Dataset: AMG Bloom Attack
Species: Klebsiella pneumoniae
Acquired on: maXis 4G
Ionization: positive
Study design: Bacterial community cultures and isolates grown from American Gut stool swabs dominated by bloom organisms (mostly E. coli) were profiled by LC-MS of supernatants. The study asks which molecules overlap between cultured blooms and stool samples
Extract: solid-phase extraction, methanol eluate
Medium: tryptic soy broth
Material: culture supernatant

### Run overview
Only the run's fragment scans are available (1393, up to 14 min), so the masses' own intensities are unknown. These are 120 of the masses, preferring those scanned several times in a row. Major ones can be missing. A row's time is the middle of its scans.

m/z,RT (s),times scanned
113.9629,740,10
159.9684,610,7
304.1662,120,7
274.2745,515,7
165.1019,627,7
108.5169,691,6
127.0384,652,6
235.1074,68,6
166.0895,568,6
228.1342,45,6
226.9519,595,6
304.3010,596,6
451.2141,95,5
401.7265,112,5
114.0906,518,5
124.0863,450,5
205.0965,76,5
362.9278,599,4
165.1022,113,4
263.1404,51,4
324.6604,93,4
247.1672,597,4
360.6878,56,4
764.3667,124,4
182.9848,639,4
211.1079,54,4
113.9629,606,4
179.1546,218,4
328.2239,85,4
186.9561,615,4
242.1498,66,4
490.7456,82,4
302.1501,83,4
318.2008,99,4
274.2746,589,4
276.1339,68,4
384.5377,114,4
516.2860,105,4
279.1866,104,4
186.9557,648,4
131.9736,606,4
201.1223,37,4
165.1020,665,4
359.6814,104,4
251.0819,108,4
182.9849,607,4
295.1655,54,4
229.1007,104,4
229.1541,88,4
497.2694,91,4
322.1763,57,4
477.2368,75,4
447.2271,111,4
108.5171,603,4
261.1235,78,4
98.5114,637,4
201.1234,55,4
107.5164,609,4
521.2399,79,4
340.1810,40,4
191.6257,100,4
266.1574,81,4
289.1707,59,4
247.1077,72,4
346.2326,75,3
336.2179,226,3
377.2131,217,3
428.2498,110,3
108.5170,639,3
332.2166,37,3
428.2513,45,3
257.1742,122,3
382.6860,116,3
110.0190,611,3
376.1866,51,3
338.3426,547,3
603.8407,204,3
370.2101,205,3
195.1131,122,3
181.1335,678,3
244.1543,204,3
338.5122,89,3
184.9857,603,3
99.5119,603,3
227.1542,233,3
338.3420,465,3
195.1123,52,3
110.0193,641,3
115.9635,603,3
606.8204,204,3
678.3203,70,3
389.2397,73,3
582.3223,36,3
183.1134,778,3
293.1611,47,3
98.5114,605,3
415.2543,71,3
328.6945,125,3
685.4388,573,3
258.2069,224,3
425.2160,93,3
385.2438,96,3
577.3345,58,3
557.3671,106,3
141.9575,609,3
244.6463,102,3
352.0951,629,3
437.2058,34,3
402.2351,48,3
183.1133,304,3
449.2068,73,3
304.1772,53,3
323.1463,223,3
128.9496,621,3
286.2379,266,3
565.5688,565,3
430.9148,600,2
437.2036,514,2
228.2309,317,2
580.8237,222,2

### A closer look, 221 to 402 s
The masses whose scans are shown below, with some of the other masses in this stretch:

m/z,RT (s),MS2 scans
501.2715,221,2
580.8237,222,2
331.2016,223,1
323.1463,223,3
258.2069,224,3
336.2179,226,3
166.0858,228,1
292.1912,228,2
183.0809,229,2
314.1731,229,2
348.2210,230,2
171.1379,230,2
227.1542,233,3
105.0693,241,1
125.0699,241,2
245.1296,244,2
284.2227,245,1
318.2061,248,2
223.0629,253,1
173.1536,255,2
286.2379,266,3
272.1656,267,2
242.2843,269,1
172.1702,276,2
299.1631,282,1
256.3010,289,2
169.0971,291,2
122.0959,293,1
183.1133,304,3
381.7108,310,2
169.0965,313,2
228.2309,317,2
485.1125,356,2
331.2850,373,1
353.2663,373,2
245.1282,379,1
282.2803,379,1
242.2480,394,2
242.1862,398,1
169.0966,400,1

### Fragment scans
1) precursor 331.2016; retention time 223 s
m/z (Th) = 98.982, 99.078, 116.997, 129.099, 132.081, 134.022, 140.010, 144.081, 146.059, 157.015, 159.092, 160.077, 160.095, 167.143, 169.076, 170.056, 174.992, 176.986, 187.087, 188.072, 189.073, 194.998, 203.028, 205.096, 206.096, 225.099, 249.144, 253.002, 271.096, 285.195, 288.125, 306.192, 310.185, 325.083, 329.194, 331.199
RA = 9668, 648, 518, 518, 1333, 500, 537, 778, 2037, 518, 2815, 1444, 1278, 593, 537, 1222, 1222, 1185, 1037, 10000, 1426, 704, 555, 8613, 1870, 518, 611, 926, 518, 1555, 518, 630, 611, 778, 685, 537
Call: Likely formula C19H26N2O3 ([M+H]+, ion C19H27N2O3+). Estimated probability 0.94. Likely class: Carboxylic acids and derivatives.
Peak formulas, by exact mass: 285.195 C18H25N2O+ (loss of CH2O2); 205.096 C11H13N2O2+; 188.072 C11H10NO2+; 187.087 C11H11N2O+; 169.076 C11H9N2+; 167.143 C11H19O+; 160.077 C10H10NO+; 159.092 C10H11N2+; 146.059 C9H8NO+; 144.081 C10H10N+; 134.022 C7H4NO2+; 132.081 C9H10N+

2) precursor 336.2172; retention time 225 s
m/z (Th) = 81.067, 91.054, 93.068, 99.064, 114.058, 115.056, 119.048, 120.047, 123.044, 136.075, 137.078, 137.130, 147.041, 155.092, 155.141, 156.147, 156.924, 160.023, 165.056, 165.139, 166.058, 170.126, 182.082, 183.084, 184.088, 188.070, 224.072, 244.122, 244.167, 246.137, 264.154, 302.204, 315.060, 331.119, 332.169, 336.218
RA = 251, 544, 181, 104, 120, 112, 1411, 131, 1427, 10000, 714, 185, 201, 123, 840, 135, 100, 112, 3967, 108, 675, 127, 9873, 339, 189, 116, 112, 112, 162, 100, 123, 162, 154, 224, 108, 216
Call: C10:0 N-Acyl Tyrosine, C19H29NO4, [M+H]+, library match (level 2). SMILES CCCCCCCCCC(=O)NC(Cc1ccc(O)cc1)C(=O)O. (Carboxylic acids and derivatives).
Peak formulas, by exact mass: 336.218 C19H30NO4+ precursor; 182.082 C9H12NO3+; 165.056 C9H9O3+; 136.075 C8H10NO+ tyrosine immonium; 123.044 C7H7O2+; 119.048 C8H7O+; 91.054 C7H7+ benzyl/tropylium

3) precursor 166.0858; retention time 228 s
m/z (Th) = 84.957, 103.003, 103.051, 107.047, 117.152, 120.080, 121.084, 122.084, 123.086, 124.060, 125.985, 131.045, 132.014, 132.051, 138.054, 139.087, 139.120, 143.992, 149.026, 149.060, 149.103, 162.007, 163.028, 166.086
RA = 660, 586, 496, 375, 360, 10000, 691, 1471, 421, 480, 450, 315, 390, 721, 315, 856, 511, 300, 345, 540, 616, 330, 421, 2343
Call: Likely formula C9H11NO2 ([M+H]+, ion C9H12NO2+). Estimated probability 0.93.
Peak formulas, by exact mass: 166.086 C9H12NO2+ precursor; 149.060 C9H9O2+ (loss of NH3); 120.080 C8H10N+ (loss of CH2O2)
Chance of each structure: Cinnamic acid, O=C(O)C=Cc1ccccc1 as [M+NH4]+ 19%; Phenylalanine, NC(Cc1ccccc1)C(=O)O as [M+H]+ 11%; other 70%

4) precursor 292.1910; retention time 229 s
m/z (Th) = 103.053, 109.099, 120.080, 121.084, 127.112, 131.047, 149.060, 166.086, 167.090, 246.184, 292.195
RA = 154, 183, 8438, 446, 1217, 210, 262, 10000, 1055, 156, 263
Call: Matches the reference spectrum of Phe-C8:0. Formula C17H25NO3, ion [M+H]+, structure CCCCCCCC(=O)NC(Cc1ccccc1)C(=O)O.
Peak formulas, by exact mass: 246.184 C16H24NO+ (loss of CH2O2); 166.086 C9H12NO2+; 149.060 C9H9O2+; 127.112 C8H15O+; 120.080 C8H10N+ phenylalanine immonium; 103.053 C8H7+

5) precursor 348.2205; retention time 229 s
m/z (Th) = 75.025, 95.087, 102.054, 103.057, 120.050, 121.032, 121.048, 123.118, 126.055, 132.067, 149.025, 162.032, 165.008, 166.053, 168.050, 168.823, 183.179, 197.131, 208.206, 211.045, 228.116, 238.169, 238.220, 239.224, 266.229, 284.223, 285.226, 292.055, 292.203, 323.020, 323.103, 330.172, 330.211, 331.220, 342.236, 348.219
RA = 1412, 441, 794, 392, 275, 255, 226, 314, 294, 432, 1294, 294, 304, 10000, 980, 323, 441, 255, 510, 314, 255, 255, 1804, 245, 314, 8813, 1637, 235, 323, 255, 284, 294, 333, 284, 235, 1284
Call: Likely formula C17H33NO4S ([M+H]+, ion C17H34NO4S+). Estimated probability 0.96. Likely class: Carboxylic acids and derivatives.
Peak formulas, by exact mass: 348.219 C17H34NO4S+ precursor; 284.223 C16H30NO3+ (loss of CH4OS); 208.206 C14H26N+; 166.053 C5H12NO3S+; 149.025 C5H9O3S+; 132.067 C5H10NO3+; 102.054 C4H8NO2+; 95.087 C7H11+; 75.025 C3H7S+
Chance of each structure for C17H33NO4S [M+H]+: 2-(dodecanoylamino)-4-methylsulfinylbutanoic acid, CCCCCCCCCCCC(=O)NC(CCS(C)=O)C(=O)O (in silico) 15%; other 85%

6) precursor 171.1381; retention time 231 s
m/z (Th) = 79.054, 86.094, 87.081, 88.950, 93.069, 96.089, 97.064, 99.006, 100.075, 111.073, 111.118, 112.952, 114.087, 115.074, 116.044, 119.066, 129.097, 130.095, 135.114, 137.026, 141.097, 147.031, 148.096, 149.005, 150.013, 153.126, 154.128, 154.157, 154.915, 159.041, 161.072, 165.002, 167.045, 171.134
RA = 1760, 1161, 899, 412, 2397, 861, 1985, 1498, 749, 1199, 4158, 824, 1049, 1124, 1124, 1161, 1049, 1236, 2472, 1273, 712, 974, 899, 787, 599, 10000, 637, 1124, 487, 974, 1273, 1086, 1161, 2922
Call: Likely formula C10H18O2 ([M+H]+, ion C10H19O2+). Estimated probability 0.92.
Peak formulas, by exact mass: 153.126 C10H17O+ (loss of H2O); 115.074 C6H11O2+ (loss of C4H8); 111.118 C8H15+ (loss of C2H4O2); 97.064 C6H9O+ (loss of C4H10O); 93.069 C7H9+; 87.081 C5H11O+ (loss of C5H8O); 79.054 C6H7+
Chance of each structure for C10H18O2 [M+H]+: delta-Decalactone, CCCCCC1CCCC(=O)O1 7%; other 93%

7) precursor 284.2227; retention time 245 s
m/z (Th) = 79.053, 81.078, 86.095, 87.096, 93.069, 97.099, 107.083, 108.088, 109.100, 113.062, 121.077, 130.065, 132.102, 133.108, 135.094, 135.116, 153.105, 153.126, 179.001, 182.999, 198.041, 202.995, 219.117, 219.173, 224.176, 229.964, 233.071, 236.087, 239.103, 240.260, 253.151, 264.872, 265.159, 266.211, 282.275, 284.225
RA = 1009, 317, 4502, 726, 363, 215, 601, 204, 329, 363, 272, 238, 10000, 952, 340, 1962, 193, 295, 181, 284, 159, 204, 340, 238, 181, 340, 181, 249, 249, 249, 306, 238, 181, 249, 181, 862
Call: The ion is C16H30NO3+. Estimated probability 1.00. Likely class: Carboxylic acids and derivatives.
Peak formulas, by exact mass: 284.225 C16H30NO3+ precursor; 135.116 C10H15+; 132.102 C6H14NO2+; 86.095 C5H12N+; 79.053 C6H7+

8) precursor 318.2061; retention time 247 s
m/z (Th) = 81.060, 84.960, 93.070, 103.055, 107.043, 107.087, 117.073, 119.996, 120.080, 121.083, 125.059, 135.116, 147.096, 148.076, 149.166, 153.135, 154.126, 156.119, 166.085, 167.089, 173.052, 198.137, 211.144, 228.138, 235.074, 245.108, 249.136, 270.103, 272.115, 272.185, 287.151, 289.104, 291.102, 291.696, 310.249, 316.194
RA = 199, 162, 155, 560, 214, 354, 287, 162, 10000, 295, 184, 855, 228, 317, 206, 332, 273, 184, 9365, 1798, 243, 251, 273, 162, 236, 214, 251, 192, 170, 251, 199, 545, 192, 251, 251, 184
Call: The ion is C19H28NO3+. Estimated probability 1.00. Likely class: Carboxylic acids and derivatives.
Peak formulas, by exact mass: 166.085 C9H12NO2+; 135.116 C10H15+; 120.080 C8H10N+; 103.055 C8H7+

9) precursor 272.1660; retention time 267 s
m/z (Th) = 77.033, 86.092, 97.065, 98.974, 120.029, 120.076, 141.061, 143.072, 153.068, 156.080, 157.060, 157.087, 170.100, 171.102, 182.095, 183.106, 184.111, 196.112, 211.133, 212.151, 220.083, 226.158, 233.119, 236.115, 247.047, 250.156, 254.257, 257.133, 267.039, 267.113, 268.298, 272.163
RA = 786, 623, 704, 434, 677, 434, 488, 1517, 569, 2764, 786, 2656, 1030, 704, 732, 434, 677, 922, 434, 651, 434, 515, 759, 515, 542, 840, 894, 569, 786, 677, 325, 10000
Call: Best ion formula, uncertain: C17H22NO2+.

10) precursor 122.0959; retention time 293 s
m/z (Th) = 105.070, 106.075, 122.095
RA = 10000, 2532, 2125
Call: The ion is C8H12N+. Estimated probability 0.92.
Peak formulas, by exact mass: 122.095 C8H12N+ precursor; 105.070 C8H9+ (loss of NH3)

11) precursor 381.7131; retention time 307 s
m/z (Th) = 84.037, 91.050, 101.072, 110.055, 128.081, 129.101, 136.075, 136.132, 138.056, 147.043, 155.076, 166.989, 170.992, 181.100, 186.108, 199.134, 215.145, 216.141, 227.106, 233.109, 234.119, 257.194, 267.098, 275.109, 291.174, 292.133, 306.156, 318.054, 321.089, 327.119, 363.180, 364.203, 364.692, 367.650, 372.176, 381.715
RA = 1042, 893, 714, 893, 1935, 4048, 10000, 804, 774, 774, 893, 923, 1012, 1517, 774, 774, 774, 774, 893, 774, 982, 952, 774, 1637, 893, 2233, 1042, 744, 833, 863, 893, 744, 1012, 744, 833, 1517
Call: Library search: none. No confident formula. Low-mass fragments fit 101.072 C4H9N2O+.

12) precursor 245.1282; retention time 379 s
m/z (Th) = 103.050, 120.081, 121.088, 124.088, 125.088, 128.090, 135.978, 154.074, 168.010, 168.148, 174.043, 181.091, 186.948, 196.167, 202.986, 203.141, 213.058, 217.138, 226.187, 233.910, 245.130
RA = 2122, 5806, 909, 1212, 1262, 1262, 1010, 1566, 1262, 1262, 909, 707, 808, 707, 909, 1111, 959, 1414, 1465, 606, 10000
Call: Likely formula C14H16N2O2 ([M+H]+, ion C14H17N2O2+).

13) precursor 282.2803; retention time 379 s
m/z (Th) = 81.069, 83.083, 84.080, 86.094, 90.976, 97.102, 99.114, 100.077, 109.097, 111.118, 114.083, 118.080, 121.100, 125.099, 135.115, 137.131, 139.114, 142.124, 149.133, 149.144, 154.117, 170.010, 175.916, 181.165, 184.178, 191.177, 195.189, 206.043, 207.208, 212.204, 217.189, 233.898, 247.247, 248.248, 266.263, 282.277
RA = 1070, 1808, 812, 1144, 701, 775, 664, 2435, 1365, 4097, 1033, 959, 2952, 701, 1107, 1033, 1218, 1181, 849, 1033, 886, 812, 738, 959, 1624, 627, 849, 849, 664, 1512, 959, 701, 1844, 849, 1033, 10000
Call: Best ion formula, uncertain: C18H36NO+.

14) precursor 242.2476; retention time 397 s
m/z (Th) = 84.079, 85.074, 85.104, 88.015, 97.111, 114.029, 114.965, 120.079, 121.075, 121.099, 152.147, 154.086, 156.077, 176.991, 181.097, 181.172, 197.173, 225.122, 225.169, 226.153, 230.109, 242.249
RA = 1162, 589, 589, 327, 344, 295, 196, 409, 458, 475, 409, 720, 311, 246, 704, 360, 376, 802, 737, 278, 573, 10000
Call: The ion is C15H32NO+. This scan alone may not settle the call.

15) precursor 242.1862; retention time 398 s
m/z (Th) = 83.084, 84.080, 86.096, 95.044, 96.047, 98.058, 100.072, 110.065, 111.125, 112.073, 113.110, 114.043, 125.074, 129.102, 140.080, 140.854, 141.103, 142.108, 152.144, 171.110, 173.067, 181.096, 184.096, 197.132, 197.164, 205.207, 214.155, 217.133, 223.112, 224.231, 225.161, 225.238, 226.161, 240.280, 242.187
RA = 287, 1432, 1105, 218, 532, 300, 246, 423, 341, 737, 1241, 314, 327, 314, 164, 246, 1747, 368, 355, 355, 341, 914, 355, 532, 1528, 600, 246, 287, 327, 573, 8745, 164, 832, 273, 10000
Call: Best ion formula, uncertain: C12H24N3O2+. This scan alone may not settle the call. Estimated probability 0.77.
Peak formulas, by exact mass: 242.187 C12H24N3O2+ precursor; 225.161 C12H21N2O2+ (loss of NH3); 197.164 C11H21N2O+ (loss of CH3NO); 152.144 C10H18N+ (loss of C2H6N2O2); 141.103 C7H13N2O+; 86.096 C5H12N+; 84.080 C5H10N+
Chance of each structure for C12H23N3O2 [M+H]+: 3-(4-aminobutyl)-6-(2-methylpropyl)piperazine-2,5-dione, CC(C)CC1NC(=O)C(CCCCN)NC1=O 25%; 3-(4-aminobutyl)-6-[(2S)-butan-2-yl]piperazine-2,5-dione, CCC(C)C1NC(=O)C(CCCCN)NC1=O (in silico) 3%; CC(C)CC1C(=O)NC(CCCN)C(=O)N1C 3%; other 69%

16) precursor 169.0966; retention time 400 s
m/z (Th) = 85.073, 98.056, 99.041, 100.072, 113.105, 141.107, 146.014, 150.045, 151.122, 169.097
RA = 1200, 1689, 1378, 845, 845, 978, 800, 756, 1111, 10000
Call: The ion is C8H13N2O2+. This scan alone may not settle the call.

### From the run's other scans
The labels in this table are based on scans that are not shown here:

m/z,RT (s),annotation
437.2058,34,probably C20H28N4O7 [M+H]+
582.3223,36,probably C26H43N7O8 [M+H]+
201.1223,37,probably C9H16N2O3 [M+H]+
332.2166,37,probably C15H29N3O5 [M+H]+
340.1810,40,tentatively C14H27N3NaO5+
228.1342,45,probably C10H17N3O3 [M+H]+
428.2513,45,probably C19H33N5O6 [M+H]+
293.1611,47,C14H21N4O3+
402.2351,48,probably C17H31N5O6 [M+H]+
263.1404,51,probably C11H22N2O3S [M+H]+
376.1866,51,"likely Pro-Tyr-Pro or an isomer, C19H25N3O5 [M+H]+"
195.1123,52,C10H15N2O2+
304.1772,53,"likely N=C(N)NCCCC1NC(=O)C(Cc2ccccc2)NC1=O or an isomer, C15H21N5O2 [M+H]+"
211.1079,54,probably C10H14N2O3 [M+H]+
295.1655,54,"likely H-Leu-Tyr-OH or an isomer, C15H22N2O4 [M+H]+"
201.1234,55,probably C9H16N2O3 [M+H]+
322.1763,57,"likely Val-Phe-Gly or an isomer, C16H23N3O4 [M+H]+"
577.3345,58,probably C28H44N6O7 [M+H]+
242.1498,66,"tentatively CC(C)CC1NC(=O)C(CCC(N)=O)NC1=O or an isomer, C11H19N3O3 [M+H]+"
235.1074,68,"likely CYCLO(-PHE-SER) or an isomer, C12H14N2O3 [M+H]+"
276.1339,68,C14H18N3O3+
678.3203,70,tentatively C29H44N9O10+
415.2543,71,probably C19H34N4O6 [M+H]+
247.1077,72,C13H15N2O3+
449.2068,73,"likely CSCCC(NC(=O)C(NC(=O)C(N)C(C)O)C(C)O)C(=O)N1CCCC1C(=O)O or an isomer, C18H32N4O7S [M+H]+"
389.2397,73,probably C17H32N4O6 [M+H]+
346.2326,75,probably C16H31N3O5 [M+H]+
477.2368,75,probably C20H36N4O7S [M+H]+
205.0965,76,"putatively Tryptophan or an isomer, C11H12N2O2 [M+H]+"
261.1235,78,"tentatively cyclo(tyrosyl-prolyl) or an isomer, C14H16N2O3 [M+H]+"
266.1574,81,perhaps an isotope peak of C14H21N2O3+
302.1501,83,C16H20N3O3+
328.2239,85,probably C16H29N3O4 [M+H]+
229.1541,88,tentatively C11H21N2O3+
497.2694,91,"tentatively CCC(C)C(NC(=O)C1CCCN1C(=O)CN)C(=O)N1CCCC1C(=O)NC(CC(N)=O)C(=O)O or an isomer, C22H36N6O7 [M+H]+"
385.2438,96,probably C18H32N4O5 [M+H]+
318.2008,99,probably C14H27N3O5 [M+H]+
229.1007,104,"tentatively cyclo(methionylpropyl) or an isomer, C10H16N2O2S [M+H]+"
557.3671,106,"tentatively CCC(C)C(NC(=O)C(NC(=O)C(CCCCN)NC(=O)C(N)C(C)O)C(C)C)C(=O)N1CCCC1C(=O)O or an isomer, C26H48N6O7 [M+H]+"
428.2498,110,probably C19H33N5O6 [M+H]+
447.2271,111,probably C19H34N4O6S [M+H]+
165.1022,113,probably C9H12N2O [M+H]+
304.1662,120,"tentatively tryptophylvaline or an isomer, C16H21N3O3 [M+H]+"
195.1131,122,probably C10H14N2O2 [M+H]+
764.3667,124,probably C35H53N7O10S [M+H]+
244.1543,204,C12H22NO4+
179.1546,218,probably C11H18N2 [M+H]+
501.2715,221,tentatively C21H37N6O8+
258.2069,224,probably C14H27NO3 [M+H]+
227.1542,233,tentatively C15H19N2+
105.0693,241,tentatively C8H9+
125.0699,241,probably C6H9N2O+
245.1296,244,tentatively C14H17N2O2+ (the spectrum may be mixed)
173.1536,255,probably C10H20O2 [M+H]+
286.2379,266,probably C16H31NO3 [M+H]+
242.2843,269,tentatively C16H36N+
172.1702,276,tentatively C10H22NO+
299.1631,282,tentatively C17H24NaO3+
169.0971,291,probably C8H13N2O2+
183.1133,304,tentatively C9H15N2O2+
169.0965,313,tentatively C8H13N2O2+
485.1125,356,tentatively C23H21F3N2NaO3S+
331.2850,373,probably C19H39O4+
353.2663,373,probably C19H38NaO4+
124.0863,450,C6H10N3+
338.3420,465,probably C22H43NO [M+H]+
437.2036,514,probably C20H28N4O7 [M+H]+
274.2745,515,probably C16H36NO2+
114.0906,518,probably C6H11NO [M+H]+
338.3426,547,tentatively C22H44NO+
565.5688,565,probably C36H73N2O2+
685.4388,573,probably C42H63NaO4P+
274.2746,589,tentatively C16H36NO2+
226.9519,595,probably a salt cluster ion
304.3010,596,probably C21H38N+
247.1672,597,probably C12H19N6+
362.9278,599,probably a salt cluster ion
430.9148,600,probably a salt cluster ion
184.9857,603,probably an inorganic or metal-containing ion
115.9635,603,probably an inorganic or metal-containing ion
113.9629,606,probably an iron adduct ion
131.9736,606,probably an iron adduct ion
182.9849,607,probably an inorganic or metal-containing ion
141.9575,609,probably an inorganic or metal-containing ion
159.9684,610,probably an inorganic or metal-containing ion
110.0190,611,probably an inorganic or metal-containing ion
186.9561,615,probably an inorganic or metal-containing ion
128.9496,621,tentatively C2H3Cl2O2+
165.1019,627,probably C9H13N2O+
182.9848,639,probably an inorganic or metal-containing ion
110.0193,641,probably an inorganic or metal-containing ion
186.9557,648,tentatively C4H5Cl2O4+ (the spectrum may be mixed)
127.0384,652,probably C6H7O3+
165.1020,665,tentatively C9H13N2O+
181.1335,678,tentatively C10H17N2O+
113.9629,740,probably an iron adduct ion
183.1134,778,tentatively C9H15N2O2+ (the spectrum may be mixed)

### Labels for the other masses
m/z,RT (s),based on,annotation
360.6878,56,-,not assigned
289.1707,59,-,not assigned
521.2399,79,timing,probably [2M+H]+ of the molecule that gives 261.1235 (tentatively cyclo(tyrosyl-prolyl) or an isomer)
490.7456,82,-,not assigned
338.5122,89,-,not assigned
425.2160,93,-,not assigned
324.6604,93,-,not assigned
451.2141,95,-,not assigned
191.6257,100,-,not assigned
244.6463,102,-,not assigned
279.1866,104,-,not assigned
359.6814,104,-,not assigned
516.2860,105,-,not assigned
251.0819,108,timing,probably [M+Na]+ of the molecule that gives 229.1007 (tentatively cyclo(methionylpropyl) or an isomer)
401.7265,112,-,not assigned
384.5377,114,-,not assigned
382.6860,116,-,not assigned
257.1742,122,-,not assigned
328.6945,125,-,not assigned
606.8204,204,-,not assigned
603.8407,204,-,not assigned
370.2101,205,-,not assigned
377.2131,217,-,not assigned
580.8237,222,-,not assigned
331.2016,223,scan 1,probably C19H26N2O3 [M+H]+
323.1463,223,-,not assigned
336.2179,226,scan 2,"putatively C10:0 N-Acyl Tyrosine, C19H29NO4 [M+H]+"
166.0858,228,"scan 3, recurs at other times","probably C9H11NO2 [M+H]+ (perhaps background, or a peak's tail)"
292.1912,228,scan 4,"putatively Phe-C8:0, C17H25NO3 [M+H]+"
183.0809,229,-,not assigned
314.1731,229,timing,probably [M+Na]+ of the molecule that gives 292.1912 (putatively Phe-C8:0)
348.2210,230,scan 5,probably C17H33NO4S [M+H]+
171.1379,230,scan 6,probably C10H18O2 [M+H]+
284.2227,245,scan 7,C16H30NO3+
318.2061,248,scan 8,C19H28NO3+
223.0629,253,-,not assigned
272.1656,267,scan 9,tentatively C17H22NO2+
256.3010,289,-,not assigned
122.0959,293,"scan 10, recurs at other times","C8H12N+ (perhaps background, or a peak's tail)"
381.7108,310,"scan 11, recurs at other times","not assigned (perhaps background, or a peak's tail)"
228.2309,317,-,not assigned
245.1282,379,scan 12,probably C14H16N2O2 [M+H]+
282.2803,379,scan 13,tentatively C18H36NO+
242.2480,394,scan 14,probably C15H32NO+
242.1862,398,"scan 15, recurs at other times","tentatively C12H24N3O2+ (perhaps background, or a peak's tail)"
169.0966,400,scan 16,probably C8H13N2O2+
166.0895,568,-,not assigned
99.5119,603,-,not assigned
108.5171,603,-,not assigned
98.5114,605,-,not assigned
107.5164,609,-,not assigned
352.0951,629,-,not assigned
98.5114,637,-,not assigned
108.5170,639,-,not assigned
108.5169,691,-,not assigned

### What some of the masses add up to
- At 78 s, 2 masses probably come from one molecule, tentatively cyclo(tyrosyl-prolyl) or an isomer (C14H16N2O3): 261.1235 [M+H]+ and 521.2399 [2M+H]+.
- At 104 s, 2 masses probably come from one molecule, tentatively cyclo(methionylpropyl) or an isomer (C10H16N2O2S): 229.1007 [M+H]+ and 251.0819 [M+Na]+.
- At 228 s, 2 masses probably come from one molecule, putatively Phe-C8:0 (C17H25NO3): 292.1912 [M+H]+ and 314.1731 [M+Na]+.